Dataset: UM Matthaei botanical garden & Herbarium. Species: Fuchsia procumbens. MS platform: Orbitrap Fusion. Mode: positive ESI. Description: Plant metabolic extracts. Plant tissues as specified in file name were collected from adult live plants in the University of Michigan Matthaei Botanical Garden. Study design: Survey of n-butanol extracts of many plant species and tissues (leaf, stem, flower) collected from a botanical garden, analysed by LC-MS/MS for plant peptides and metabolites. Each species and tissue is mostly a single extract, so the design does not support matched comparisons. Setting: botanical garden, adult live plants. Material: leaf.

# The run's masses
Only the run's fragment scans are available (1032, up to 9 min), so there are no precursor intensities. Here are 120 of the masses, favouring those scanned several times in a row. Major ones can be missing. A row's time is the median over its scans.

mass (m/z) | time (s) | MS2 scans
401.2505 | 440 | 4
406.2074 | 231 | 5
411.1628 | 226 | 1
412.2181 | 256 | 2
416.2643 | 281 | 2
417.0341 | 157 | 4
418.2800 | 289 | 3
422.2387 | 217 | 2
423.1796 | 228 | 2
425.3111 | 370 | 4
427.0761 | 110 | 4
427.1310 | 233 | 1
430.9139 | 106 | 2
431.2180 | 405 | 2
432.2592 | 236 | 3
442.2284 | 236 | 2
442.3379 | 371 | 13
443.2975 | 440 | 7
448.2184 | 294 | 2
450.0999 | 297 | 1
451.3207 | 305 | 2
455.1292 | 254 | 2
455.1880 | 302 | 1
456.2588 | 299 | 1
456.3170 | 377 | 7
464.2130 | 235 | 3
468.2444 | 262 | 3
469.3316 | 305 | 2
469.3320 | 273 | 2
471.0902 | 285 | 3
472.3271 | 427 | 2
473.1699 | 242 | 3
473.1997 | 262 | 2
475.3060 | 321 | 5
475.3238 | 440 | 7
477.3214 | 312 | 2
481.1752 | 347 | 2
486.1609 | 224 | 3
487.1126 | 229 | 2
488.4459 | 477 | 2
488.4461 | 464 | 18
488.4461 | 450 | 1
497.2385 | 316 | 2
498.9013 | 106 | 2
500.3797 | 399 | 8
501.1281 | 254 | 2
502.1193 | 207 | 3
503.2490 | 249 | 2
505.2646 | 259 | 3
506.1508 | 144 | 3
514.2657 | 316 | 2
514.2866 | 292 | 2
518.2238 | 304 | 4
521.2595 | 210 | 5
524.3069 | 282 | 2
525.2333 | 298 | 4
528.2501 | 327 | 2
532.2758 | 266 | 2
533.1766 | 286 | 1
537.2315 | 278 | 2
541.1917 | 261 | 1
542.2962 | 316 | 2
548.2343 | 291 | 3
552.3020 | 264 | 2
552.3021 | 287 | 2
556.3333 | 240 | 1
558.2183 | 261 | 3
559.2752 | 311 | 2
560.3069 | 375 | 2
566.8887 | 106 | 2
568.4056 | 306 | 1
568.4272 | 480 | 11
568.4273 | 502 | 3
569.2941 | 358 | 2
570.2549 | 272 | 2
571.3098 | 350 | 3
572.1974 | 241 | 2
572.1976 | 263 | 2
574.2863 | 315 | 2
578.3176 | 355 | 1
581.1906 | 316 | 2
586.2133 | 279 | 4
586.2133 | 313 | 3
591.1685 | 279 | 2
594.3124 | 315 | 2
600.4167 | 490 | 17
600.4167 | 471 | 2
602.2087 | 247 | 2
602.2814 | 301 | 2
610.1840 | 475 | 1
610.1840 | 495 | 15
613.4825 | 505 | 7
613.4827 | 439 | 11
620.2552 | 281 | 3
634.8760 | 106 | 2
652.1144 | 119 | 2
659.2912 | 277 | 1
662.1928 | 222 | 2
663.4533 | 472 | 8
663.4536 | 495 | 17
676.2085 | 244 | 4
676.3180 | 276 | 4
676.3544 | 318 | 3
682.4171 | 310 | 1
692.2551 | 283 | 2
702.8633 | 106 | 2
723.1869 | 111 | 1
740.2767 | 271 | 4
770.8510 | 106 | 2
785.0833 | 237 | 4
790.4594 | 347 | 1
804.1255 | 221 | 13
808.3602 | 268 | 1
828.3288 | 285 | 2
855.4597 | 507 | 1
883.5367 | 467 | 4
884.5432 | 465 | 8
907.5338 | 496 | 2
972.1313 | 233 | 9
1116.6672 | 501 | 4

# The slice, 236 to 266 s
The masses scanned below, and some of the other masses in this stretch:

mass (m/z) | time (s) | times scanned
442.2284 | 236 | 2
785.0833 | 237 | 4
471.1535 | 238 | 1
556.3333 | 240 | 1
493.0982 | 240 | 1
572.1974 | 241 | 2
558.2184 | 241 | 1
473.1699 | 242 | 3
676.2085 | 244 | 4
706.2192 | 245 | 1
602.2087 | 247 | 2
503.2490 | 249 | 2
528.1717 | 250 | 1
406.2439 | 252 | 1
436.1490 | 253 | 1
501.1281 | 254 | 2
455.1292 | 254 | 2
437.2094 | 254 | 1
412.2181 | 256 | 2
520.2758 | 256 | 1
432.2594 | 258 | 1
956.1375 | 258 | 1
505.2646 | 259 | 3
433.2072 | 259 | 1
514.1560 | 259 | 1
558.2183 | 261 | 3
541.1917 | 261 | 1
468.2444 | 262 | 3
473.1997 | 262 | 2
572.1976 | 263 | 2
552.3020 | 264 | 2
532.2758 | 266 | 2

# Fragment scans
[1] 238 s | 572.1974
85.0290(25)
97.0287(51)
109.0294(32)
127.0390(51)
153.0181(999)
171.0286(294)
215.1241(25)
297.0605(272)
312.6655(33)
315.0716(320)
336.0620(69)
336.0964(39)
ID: Ion C25H34NO14+, likely [M+NH4]+ of C25H30O14; structure open.
Assigned peaks: 97.0287: C5H5O2+; 127.0390: C6H7O3+; 153.0181: C7H5O4+; 171.0286: C7H7O5+; 297.0605: C13H13O8+; 315.0716: C13H15O9+

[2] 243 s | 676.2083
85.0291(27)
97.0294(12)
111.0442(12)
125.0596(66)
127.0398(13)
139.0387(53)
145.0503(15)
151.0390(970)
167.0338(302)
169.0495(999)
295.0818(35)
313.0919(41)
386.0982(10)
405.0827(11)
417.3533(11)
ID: Ion C28H38NO18+, likely [M+NH4]+ of C28H34O18; structure open.
Assigned peaks: 125.0596: C7H9O2+; 139.0387: C7H7O3+; 151.0390: C8H7O3+; 167.0338: C8H7O4+; 169.0495: C8H9O4+; 313.0919: C14H17O8+

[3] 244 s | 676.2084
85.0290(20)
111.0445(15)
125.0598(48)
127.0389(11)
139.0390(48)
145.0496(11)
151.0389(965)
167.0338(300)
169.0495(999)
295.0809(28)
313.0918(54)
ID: Ion C28H38NO18+, likely [M+NH4]+ of C28H34O18; structure open.
Assigned peaks: 125.0598: C7H9O2+; 139.0390: C7H7O3+; 151.0389: C8H7O3+; 167.0338: C8H7O4+; 169.0495: C8H9O4+; 313.0918: C14H17O8+

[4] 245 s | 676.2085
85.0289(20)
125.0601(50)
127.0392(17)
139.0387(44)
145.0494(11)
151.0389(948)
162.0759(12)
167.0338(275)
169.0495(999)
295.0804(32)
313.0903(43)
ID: Ion C28H38NO18+, likely [M+NH4]+ of C28H34O18; structure open.
Assigned peaks: 125.0601: C7H9O2+; 139.0387: C7H7O3+; 151.0389: C8H7O3+; 167.0338: C8H7O4+; 169.0495: C8H9O4+

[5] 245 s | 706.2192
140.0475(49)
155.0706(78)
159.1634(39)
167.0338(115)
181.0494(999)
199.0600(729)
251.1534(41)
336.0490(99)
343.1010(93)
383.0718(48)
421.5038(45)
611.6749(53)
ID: Ion C29H40NO19+, likely [M+NH4]+ of C29H36O19; structure open.
Assigned peaks: 155.0706: C8H11O3+; 167.0338: C8H7O4+; 181.0494: C9H9O4+; 199.0600: C9H11O5+

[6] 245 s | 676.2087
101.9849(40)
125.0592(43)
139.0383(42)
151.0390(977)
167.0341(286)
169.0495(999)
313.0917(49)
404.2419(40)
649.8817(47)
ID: Ion C28H38NO18+, likely [M+NH4]+ of C28H34O18; structure open.
Assigned peaks: 125.0592: C7H9O2+; 139.0383: C7H7O3+; 151.0390: C8H7O3+; 167.0341: C8H7O4+; 169.0495: C8H9O4+; 313.0917: C14H17O8+

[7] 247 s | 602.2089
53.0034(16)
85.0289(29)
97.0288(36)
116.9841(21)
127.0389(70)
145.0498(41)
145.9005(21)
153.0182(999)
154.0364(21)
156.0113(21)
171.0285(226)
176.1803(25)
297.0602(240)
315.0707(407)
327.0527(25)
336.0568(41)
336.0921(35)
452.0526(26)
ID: Ion C26H36NO15+, likely [M+NH4]+ of C26H32O15; structure open.
Assigned peaks: 127.0389: C6H7O3+; 145.0498: C6H9O4+; 153.0182: C7H5O4+; 171.0285: C7H7O5+; 297.0602: C13H13O8+; 315.0707: C13H15O9+; 336.0568: C11H14NO11+

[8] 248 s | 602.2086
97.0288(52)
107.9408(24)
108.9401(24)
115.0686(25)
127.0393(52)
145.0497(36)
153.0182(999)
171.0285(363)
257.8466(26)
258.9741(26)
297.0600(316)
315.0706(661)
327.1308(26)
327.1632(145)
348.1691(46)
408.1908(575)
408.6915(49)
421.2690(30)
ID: Ion C26H36NO15+, likely [M+NH4]+ of C26H32O15; structure open.
Assigned peaks: 97.0288: C5H5O2+; 127.0393: C6H7O3+; 153.0182: C7H5O4+; 171.0285: C7H7O5+; 297.0600: C13H13O8+; 315.0706: C13H15O9+

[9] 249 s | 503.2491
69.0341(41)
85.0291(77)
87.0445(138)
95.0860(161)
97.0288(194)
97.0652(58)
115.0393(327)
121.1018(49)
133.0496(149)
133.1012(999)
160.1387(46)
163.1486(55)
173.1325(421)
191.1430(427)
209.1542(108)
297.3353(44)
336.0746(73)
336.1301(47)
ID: The ion is C24H39O11+. Class: Prenol lipids.
Ranked candidates for C24H38O11 [M+H]+: CC(=O)C=CC1=C(C)CC(OC2OC(COC3OCC(O)(CO)C3O)C(O)C(O)C2O)CC1(C)C, p=16%; CC1=C(C=CC(C)OC2OC(CO)C(O)C(O)C2OC2OCC(O)(CO)C2O)C(C)(C)CC(=O)C1, p=5%; not listed, p=79%
Assigned peaks: 69.0341: C4H5O+; 85.0291: C4H5O2+; 87.0445: C4H7O2+; 95.0860: C7H11+; 97.0288: C5H5O2+; 97.0652: C6H9O+; 115.0393: C5H7O3+; 121.1018: C9H13+; 133.0496: C5H9O4+; 133.1012: C10H13+; 163.1486: C12H19+; 173.1325: C13H17+; 191.1430: C13H19O+; 209.1542: C13H21O2+

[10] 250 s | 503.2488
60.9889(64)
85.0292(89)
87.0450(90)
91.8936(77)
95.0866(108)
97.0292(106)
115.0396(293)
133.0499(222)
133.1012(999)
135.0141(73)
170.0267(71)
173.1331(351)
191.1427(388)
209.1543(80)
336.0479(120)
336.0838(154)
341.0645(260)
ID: The ion is C24H39O11+.
Ranked candidates for C24H38O11 [M+H]+: CC(=O)C=CC1=C(C)CC(OC2OC(COC3OCC(O)(CO)C3O)C(O)C(O)C2O)CC1(C)C, p=16%; CC1=C(C=CC(C)OC2OC(CO)C(O)C(O)C2OC2OCC(O)(CO)C2O)C(C)(C)CC(=O)C1, p=5%; not listed, p=79%
Assigned peaks: 85.0292: C4H5O2+; 87.0450: C4H7O2+; 95.0866: C7H11+; 97.0292: C5H5O2+; 115.0396: C5H7O3+; 133.0499: C5H9O4+; 133.1012: C10H13+; 173.1331: C13H17+; 191.1427: C13H19O+; 209.1543: C13H21O2+

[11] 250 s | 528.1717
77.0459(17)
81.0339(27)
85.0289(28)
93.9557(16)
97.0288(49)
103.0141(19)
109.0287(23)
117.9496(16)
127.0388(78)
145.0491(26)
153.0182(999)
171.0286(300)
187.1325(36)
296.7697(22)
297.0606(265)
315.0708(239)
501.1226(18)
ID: The ion is C23H30NO13+.
Assigned peaks: 97.0288: C5H5O2+; 127.0388: C6H7O3+; 153.0182: C7H5O4+; 171.0286: C7H7O5+; 297.0606: C13H13O8+; 315.0708: C13H15O9+

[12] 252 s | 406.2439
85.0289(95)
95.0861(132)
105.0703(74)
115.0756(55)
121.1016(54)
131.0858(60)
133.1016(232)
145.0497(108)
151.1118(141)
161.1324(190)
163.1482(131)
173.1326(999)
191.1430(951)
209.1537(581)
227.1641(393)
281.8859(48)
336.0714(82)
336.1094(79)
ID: Ion C19H36NO8+, likely [M+NH4]+ of C19H32O8; structure open. Class: Prenol lipids.
Ranked candidates for C19H32O8 [M+NH4]+: CC(=O)CCC1=C(C)C(OC2OC(CO)C(O)C(O)C2O)C(O)CC1(C)C, p=20%; not listed, p=80%
Assigned peaks: 85.0289: C4H5O2+; 95.0861: C7H11+; 105.0703: C8H9+; 115.0756: C6H11O2+; 121.1016: C9H13+; 131.0858: C10H11+; 133.1016: C10H13+; 145.0497: C6H9O4+; 151.1118: C10H15O+; 161.1324: C12H17+; 163.1482: C12H19+; 173.1326: C13H17+; 191.1430: C13H19O+; 209.1537: C13H21O2+; 227.1641: C13H23O3+

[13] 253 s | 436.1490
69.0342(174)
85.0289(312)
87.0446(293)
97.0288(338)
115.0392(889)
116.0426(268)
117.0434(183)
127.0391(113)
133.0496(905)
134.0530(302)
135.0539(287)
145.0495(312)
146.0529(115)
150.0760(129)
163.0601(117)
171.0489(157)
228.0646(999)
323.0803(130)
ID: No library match. No formula scored well. Small ions: 163.0601 C6H11O5+, 150.0760 C5H12NO4+, 145.0495 C6H9O4+, 133.0496 C5H9O4+, 127.0391 C6H7O3+, 115.0392 C5H7O3+, 97.0288 C5H5O2+, 87.0446 C4H7O2+, 85.0289 C4H5O2+.

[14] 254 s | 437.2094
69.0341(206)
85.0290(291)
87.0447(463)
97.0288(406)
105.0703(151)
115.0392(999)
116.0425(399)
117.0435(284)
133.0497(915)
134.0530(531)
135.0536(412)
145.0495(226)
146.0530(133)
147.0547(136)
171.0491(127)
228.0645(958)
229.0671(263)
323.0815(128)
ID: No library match. No formula scored well. Small ions: 145.0495 C6H9O4+, 133.0497 C5H9O4+, 115.0392 C5H7O3+, 105.0703 C8H9+, 97.0288 C5H5O2+, 85.0290 C4H5O2+.

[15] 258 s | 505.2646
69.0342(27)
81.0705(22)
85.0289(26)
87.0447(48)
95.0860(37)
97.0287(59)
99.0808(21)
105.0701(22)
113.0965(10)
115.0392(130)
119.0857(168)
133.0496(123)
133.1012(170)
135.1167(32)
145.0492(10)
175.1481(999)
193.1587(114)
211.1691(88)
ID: The ion is C24H41O11+.
Assigned peaks: 87.0447: C4H7O2+; 97.0287: C5H5O2+; 115.0392: C5H7O3+; 119.0857: C9H11+; 133.0496: C5H9O4+; 133.1012: C10H13+; 175.1481: C13H19+; 193.1587: C13H21O+; 211.1691: C13H23O2+

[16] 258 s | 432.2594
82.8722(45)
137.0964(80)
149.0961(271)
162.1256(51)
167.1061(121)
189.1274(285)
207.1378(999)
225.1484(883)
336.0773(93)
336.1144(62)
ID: The ion is C21H38NO8+.
Assigned peaks: 137.0964: C9H13O+; 149.0961: C10H13O+; 167.1061: C10H15O2+; 189.1274: C13H17O+; 207.1378: C13H19O2+; 225.1484: C13H21O3+

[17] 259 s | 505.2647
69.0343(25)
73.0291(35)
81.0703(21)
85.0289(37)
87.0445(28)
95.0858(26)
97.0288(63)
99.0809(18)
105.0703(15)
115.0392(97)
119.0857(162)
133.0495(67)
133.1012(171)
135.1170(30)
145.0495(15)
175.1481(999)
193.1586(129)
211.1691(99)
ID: The ion is C24H41O11+.
Assigned peaks: 97.0288: C5H5O2+; 115.0392: C5H7O3+; 119.0857: C9H11+; 133.0495: C5H9O4+; 133.1012: C10H13+; 175.1481: C13H19+; 193.1586: C13H21O+; 211.1691: C13H23O2+

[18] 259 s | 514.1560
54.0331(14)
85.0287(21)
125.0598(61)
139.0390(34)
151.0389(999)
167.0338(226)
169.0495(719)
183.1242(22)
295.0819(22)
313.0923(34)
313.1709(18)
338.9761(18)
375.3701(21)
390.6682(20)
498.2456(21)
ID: Ion C22H28NO13+, likely [M+NH4]+ of C22H24O13; structure open. Class: Tannins.
Ranked candidates for C22H24O13 [M+NH4]+: COc1cc(C(=O)Oc2cc(OC3OC(CO)C(O)C(O)C3O)cc(O)c2CC(=O)O)ccc1O, p=12%; not listed, p=88%
Assigned peaks: 125.0598: C7H9O2+; 151.0389: C8H7O3+; 167.0338: C8H7O4+; 169.0495: C8H9O4+

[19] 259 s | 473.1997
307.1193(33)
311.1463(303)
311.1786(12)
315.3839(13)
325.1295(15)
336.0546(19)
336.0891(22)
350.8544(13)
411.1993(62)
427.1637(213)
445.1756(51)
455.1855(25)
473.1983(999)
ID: Ion C20H34NaO11+, likely [M+Na]+ of C20H34O11; structure open.
Ranked candidates for C20H34O11 [M+Na]+: CC(CC=CCC(C)C(CC(=O)O)OC1OC(CO)C(O)C(O)C1O)C(O)CC(=O)O, p=24%; not listed, p=76%
Assigned peaks: 311.1463: C14H24NaO6+; 411.1993: C19H32NaO8+; 473.1983: C20H34NaO11+ precursor

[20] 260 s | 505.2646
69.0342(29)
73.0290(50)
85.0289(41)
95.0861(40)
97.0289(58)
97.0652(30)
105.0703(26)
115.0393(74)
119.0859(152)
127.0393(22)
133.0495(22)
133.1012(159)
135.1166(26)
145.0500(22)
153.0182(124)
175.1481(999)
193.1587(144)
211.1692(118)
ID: The ion is C24H41O11+.
Assigned peaks: 73.0290: C3H5O2+; 85.0289: C4H5O2+; 97.0289: C5H5O2+; 115.0393: C5H7O3+; 119.0859: C9H11+; 133.1012: C10H13+; 153.0182: C7H5O4+; 175.1481: C13H19+; 193.1587: C13H21O+; 211.1692: C13H23O2+

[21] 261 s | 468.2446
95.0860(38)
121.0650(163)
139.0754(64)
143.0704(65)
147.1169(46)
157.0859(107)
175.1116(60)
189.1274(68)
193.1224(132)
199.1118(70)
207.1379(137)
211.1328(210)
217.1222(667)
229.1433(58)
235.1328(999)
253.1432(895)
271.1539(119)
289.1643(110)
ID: Comes out with scan 19, and together they fit one molecule, C20H34O11, as [M+Na]+ there and [M+NH4]+ here. So this ion is probably C20H38NO11+.
Assigned peaks: 121.0650: C8H9O+; 139.0754: C8H11O2+; 143.0704: C7H11O3+; 147.1169: C11H15+; 157.0859: C8H13O3+; 175.1116: C12H15O+; 189.1274: C13H17O+; 193.1224: C12H17O2+; 199.1118: C14H15O+; 207.1379: C13H19O2+; 211.1328: C12H19O3+; 217.1222: C14H17O2+; 229.1433: C12H21O4+; 235.1328: C14H19O3+; 253.1432: C14H21O4+; 271.1539: C14H23O5+; 289.1643: C14H25O6+

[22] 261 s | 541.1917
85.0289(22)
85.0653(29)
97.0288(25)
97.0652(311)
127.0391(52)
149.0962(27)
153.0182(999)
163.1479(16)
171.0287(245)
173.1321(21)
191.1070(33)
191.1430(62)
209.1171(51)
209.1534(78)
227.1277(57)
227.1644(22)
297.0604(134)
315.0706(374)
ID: Ion C25H33O13+, likely [M+H]+ of C25H32O13; structure open.
Ranked candidates for C25H32O13 [M+H]+: O=C(O)CC1CCC(=O)C1CC=CCCOC1OC(COC(=O)c2cc(O)c(O)c(O)c2)C(O)C(O)C1O, p=12%; not listed, p=88%
Assigned peaks: 97.0652: C6H9O+; 127.0391: C6H7O3+; 153.0182: C7H5O4+; 171.0287: C7H7O5+; 191.1430: C13H19O+; 209.1171: C12H17O3+; 209.1534: C13H21O2+; 227.1277: C12H19O4+; 297.0604: C13H13O8+; 315.0706: C13H15O9+

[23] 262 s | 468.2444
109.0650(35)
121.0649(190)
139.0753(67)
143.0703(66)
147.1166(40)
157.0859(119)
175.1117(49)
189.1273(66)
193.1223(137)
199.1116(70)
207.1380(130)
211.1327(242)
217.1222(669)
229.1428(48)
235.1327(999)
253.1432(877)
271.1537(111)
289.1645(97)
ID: Appears at about the same time as scan 19, and together they fit one molecule, C20H34O11, as [M+Na]+ there and [M+NH4]+ here. The ion is then C20H38NO11+.
Assigned peaks: 121.0649: C8H9O+; 139.0753: C8H11O2+; 143.0703: C7H11O3+; 147.1166: C11H15+; 157.0859: C8H13O3+; 175.1117: C12H15O+; 189.1273: C13H17O+; 193.1223: C12H17O2+; 199.1116: C14H15O+; 207.1380: C13H19O2+; 211.1327: C12H19O3+; 217.1222: C14H17O2+; 229.1428: C12H21O4+; 235.1327: C14H19O3+; 253.1432: C14H21O4+; 271.1537: C14H23O5+; 289.1645: C14H25O6+

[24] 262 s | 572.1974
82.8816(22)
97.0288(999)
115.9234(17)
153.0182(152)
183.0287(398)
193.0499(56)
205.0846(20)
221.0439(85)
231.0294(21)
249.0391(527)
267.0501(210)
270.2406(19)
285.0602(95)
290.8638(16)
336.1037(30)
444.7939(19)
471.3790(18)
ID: Ion C25H34NO14+, likely [M+NH4]+ of C25H30O14; structure open.
Assigned peaks: 97.0288: C5H5O2+; 153.0182: C7H5O4+; 183.0287: C8H7O5+; 193.0499: C10H9O4+; 221.0439: C11H9O5+; 249.0391: C12H9O6+; 267.0501: C12H11O7+; 285.0602: C12H13O8+

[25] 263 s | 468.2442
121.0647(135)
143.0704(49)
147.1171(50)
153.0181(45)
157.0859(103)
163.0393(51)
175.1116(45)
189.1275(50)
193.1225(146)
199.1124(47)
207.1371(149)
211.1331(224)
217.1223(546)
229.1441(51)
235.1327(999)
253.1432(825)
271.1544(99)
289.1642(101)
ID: Comes out with scan 19, and together they fit one molecule, C20H34O11, as [M+Na]+ there and [M+NH4]+ here. That would make the ion C20H38NO11+.
Assigned peaks: 121.0647: C8H9O+; 143.0704: C7H11O3+; 147.1171: C11H15+; 153.0181: C7H5O4+; 157.0859: C8H13O3+; 163.0393: C9H7O3+; 175.1116: C12H15O+; 189.1275: C13H17O+; 193.1225: C12H17O2+; 199.1124: C14H15O+; 211.1331: C12H19O3+; 217.1223: C14H17O2+; 229.1441: C12H21O4+; 235.1327: C14H19O3+; 253.1432: C14H21O4+; 271.1544: C14H23O5+; 289.1642: C14H25O6+

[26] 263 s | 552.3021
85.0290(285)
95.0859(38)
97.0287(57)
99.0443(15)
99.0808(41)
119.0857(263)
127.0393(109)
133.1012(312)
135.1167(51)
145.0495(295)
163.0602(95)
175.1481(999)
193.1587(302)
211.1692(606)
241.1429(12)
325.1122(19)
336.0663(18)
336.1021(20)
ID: Ion C25H46NO12+, likely [M+NH4]+ of C25H42O12; structure open.
Ranked candidates for C25H42O12 [M+NH4]+: 3-hydroxy-beta-ionol 3-[glucosyl-(1->6)-glucoside], CC1=C(C=CC(C)O)C(C)(C)CC(OC2OC(COC3OC(CO)C(O)C(O)C3O)C(O)C(O)C2O)C1, p=11%; not listed, p=89%
Assigned peaks: 85.0290: C4H5O2+; 97.0287: C5H5O2+; 99.0808: C6H11O+; 119.0857: C9H11+; 127.0393: C6H7O3+; 133.1012: C10H13+; 135.1167: C10H15+; 145.0495: C6H9O4+; 163.0602: C6H11O5+; 175.1481: C13H19+; 193.1587: C13H21O+; 211.1692: C13H23O2+

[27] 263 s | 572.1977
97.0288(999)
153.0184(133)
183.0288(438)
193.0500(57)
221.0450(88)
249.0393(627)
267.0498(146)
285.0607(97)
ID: Ion C25H34NO14+, likely [M+NH4]+ of C25H30O14; structure open.
Assigned peaks: 97.0288: C5H5O2+; 153.0184: C7H5O4+; 183.0288: C8H7O5+; 193.0500: C10H9O4+; 221.0450: C11H9O5+; 249.0393: C12H9O6+; 267.0498: C12H11O7+; 285.0607: C12H13O8+

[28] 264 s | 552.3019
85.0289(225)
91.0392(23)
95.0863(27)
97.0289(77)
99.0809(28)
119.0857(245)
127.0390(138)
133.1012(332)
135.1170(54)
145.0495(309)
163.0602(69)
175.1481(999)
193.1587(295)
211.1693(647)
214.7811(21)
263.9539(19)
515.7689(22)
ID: Ion C25H46NO12+, likely [M+NH4]+ of C25H42O12; structure open.
Ranked candidates for C25H42O12 [M+NH4]+: CC1=C(C=CC(C)OC2OC(CO)C(O)C(O)C2O)C(C)(C)CC(OC2OC(CO)C(O)C(O)C2O)C1, p=22%; 3-hydroxy-beta-ionol 3-[glucosyl-(1->6)-glucoside], CC1=C(C=CC(C)O)C(C)(C)CC(OC2OC(COC3OC(CO)C(O)C(O)C3O)C(O)C(O)C2O)C1, p=6%; not listed, p=72%
Assigned peaks: 85.0289: C4H5O2+; 97.0289: C5H5O2+; 119.0857: C9H11+; 127.0390: C6H7O3+; 133.1012: C10H13+; 135.1170: C10H15+; 145.0495: C6H9O4+; 163.0602: C6H11O5+; 175.1481: C13H19+; 193.1587: C13H21O+; 211.1693: C13H23O2+

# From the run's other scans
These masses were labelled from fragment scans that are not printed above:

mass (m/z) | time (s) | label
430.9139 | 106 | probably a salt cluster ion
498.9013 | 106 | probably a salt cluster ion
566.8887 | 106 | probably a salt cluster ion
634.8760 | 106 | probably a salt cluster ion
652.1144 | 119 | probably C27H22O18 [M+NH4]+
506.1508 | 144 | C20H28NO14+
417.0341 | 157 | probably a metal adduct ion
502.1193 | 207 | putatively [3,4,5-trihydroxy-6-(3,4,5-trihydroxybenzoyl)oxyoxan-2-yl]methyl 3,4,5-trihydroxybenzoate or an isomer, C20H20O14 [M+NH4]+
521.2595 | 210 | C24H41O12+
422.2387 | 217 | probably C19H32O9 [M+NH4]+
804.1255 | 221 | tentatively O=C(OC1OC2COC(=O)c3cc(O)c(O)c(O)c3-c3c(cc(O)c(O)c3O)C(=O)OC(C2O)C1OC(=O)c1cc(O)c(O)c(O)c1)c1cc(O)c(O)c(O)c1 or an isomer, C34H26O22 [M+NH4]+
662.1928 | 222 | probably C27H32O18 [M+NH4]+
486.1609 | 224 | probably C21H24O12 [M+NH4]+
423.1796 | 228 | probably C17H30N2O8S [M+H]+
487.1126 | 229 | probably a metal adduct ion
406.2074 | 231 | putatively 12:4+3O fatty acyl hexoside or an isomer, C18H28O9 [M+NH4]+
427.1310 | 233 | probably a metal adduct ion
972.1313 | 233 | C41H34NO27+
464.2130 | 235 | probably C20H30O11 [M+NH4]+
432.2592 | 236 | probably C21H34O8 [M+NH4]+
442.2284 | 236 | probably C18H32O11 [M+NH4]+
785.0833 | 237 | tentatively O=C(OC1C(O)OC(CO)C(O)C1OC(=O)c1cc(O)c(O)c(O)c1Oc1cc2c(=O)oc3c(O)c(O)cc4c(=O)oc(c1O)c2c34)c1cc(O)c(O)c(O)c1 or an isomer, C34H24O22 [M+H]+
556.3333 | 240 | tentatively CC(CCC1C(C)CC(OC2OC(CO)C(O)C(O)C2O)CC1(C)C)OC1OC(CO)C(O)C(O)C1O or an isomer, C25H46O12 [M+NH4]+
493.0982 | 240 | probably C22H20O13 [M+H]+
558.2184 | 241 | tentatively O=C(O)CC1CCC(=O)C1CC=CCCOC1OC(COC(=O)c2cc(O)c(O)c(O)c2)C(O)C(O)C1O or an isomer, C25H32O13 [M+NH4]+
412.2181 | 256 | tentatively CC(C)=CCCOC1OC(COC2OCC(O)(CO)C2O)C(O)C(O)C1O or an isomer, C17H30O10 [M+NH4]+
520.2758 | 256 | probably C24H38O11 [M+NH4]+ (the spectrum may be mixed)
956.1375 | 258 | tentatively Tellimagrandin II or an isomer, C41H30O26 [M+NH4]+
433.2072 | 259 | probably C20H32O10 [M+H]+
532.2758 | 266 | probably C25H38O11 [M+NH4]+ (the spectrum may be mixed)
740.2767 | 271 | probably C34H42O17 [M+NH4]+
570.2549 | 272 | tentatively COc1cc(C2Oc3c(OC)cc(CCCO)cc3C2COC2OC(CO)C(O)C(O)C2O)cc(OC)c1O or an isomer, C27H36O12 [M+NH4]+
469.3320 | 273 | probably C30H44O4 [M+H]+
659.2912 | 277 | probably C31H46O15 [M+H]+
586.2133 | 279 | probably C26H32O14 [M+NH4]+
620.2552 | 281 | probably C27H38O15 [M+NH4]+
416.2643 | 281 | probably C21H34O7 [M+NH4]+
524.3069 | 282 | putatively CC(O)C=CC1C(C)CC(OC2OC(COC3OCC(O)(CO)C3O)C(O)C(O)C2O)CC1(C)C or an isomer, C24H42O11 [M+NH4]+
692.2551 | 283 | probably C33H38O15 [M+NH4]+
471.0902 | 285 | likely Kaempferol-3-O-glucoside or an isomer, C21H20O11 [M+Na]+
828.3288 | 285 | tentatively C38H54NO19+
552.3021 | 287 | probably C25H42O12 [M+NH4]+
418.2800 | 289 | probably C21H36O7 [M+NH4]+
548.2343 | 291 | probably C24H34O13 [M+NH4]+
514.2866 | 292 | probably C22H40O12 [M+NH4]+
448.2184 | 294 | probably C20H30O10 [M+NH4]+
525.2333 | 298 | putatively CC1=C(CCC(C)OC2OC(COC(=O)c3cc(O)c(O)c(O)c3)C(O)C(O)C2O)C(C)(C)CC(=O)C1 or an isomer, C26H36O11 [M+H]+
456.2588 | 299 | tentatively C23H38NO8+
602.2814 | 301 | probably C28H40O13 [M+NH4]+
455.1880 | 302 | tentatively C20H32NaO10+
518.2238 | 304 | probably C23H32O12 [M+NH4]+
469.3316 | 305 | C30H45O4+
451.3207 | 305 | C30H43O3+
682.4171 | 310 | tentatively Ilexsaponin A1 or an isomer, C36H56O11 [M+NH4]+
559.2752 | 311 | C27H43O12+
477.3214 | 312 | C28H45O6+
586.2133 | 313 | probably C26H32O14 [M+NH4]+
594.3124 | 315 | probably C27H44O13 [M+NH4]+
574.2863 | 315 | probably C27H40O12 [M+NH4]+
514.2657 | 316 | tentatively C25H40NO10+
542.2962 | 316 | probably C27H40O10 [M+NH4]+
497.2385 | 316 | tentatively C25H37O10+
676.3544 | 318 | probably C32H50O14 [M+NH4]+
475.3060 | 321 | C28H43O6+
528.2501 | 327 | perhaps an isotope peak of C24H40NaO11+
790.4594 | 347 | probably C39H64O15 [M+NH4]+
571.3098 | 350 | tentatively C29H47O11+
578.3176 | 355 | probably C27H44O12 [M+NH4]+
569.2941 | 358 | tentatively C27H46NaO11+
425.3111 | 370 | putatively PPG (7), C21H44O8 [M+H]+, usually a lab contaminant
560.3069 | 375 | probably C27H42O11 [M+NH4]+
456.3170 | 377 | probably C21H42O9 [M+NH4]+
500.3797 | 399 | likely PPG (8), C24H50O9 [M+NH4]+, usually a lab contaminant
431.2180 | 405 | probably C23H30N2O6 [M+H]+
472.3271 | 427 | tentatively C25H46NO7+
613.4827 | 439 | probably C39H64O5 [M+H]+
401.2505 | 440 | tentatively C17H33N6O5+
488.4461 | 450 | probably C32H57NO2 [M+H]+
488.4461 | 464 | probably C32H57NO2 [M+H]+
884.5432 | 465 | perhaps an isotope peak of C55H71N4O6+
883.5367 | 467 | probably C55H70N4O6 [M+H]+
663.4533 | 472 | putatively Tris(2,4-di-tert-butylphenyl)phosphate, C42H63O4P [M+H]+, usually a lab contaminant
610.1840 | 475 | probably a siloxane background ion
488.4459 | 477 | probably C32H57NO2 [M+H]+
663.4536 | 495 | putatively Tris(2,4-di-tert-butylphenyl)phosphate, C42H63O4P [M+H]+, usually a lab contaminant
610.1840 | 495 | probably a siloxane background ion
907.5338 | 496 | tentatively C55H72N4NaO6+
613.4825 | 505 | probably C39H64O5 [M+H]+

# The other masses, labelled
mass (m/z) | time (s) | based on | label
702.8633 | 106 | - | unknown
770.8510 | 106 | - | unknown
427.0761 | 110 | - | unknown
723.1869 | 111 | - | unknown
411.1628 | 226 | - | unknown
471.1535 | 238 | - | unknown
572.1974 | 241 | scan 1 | probably C25H30O14 [M+NH4]+
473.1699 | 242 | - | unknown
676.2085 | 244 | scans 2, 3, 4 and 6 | probably C28H34O18 [M+NH4]+
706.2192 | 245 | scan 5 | probably C29H36O19 [M+NH4]+
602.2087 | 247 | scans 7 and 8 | probably C26H32O15 [M+NH4]+
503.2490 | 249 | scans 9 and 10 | C24H39O11+
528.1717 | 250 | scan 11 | C23H30NO13+
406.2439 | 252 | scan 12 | probably C19H32O8 [M+NH4]+
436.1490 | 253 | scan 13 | unknown
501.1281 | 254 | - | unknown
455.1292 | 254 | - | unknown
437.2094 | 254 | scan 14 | unknown
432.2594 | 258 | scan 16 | C21H38NO8+
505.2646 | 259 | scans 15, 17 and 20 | C24H41O11+
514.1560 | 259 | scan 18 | probably C22H24O13 [M+NH4]+
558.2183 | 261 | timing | probably [M+NH4]+ of the molecule that gives 541.1917 (C25H32O13)
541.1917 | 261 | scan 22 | probably C25H32O13 [M+H]+
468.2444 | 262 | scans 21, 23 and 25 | probably C20H34O11 [M+NH4]+
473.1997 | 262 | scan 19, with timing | probably [M+Na]+ of the molecule that gives 468.2444 (C20H34O11)
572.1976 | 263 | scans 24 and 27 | probably C25H30O14 [M+NH4]+
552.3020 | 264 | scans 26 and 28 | probably C25H42O12 [M+NH4]+
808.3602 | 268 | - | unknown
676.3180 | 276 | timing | probably [M+NH4]+ of the molecule that gives 659.2912 (C31H46O15)
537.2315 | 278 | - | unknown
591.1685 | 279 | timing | probably [M+Na]+ of the molecule that gives 586.2133 (C26H32O14)
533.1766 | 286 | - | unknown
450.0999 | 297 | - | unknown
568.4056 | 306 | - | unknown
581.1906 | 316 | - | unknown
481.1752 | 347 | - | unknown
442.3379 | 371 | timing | probably [M+NH4]+ of the molecule that gives 425.3111 (putatively PPG (7)), usually a lab contaminant
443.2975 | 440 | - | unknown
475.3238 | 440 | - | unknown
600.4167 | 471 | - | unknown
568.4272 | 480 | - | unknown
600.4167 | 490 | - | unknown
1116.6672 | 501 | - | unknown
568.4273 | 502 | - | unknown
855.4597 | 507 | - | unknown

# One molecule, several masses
- At 261 s, 2 masses probably come from one molecule, C25H32O13: 541.1917 [M+H]+ and 558.2183 [M+NH4]+.
- At 262 s, 2 masses probably come from one molecule, C20H34O11: 468.2444 [M+NH4]+ and 473.1997 [M+Na]+.
- At 277 s, 2 masses probably come from one molecule, C31H46O15: 659.2912 [M+H]+ and 676.3180 [M+NH4]+.
- At 279 s, 2 masses probably come from one molecule, C26H32O14: 586.2133 [M+NH4]+ and 591.1685 [M+Na]+.
- At 370 s, 2 masses probably come from one molecule, putatively PPG (7) (C21H44O8), usually a lab contaminant: 425.3111 [M+H]+ and 442.3379 [M+NH4]+.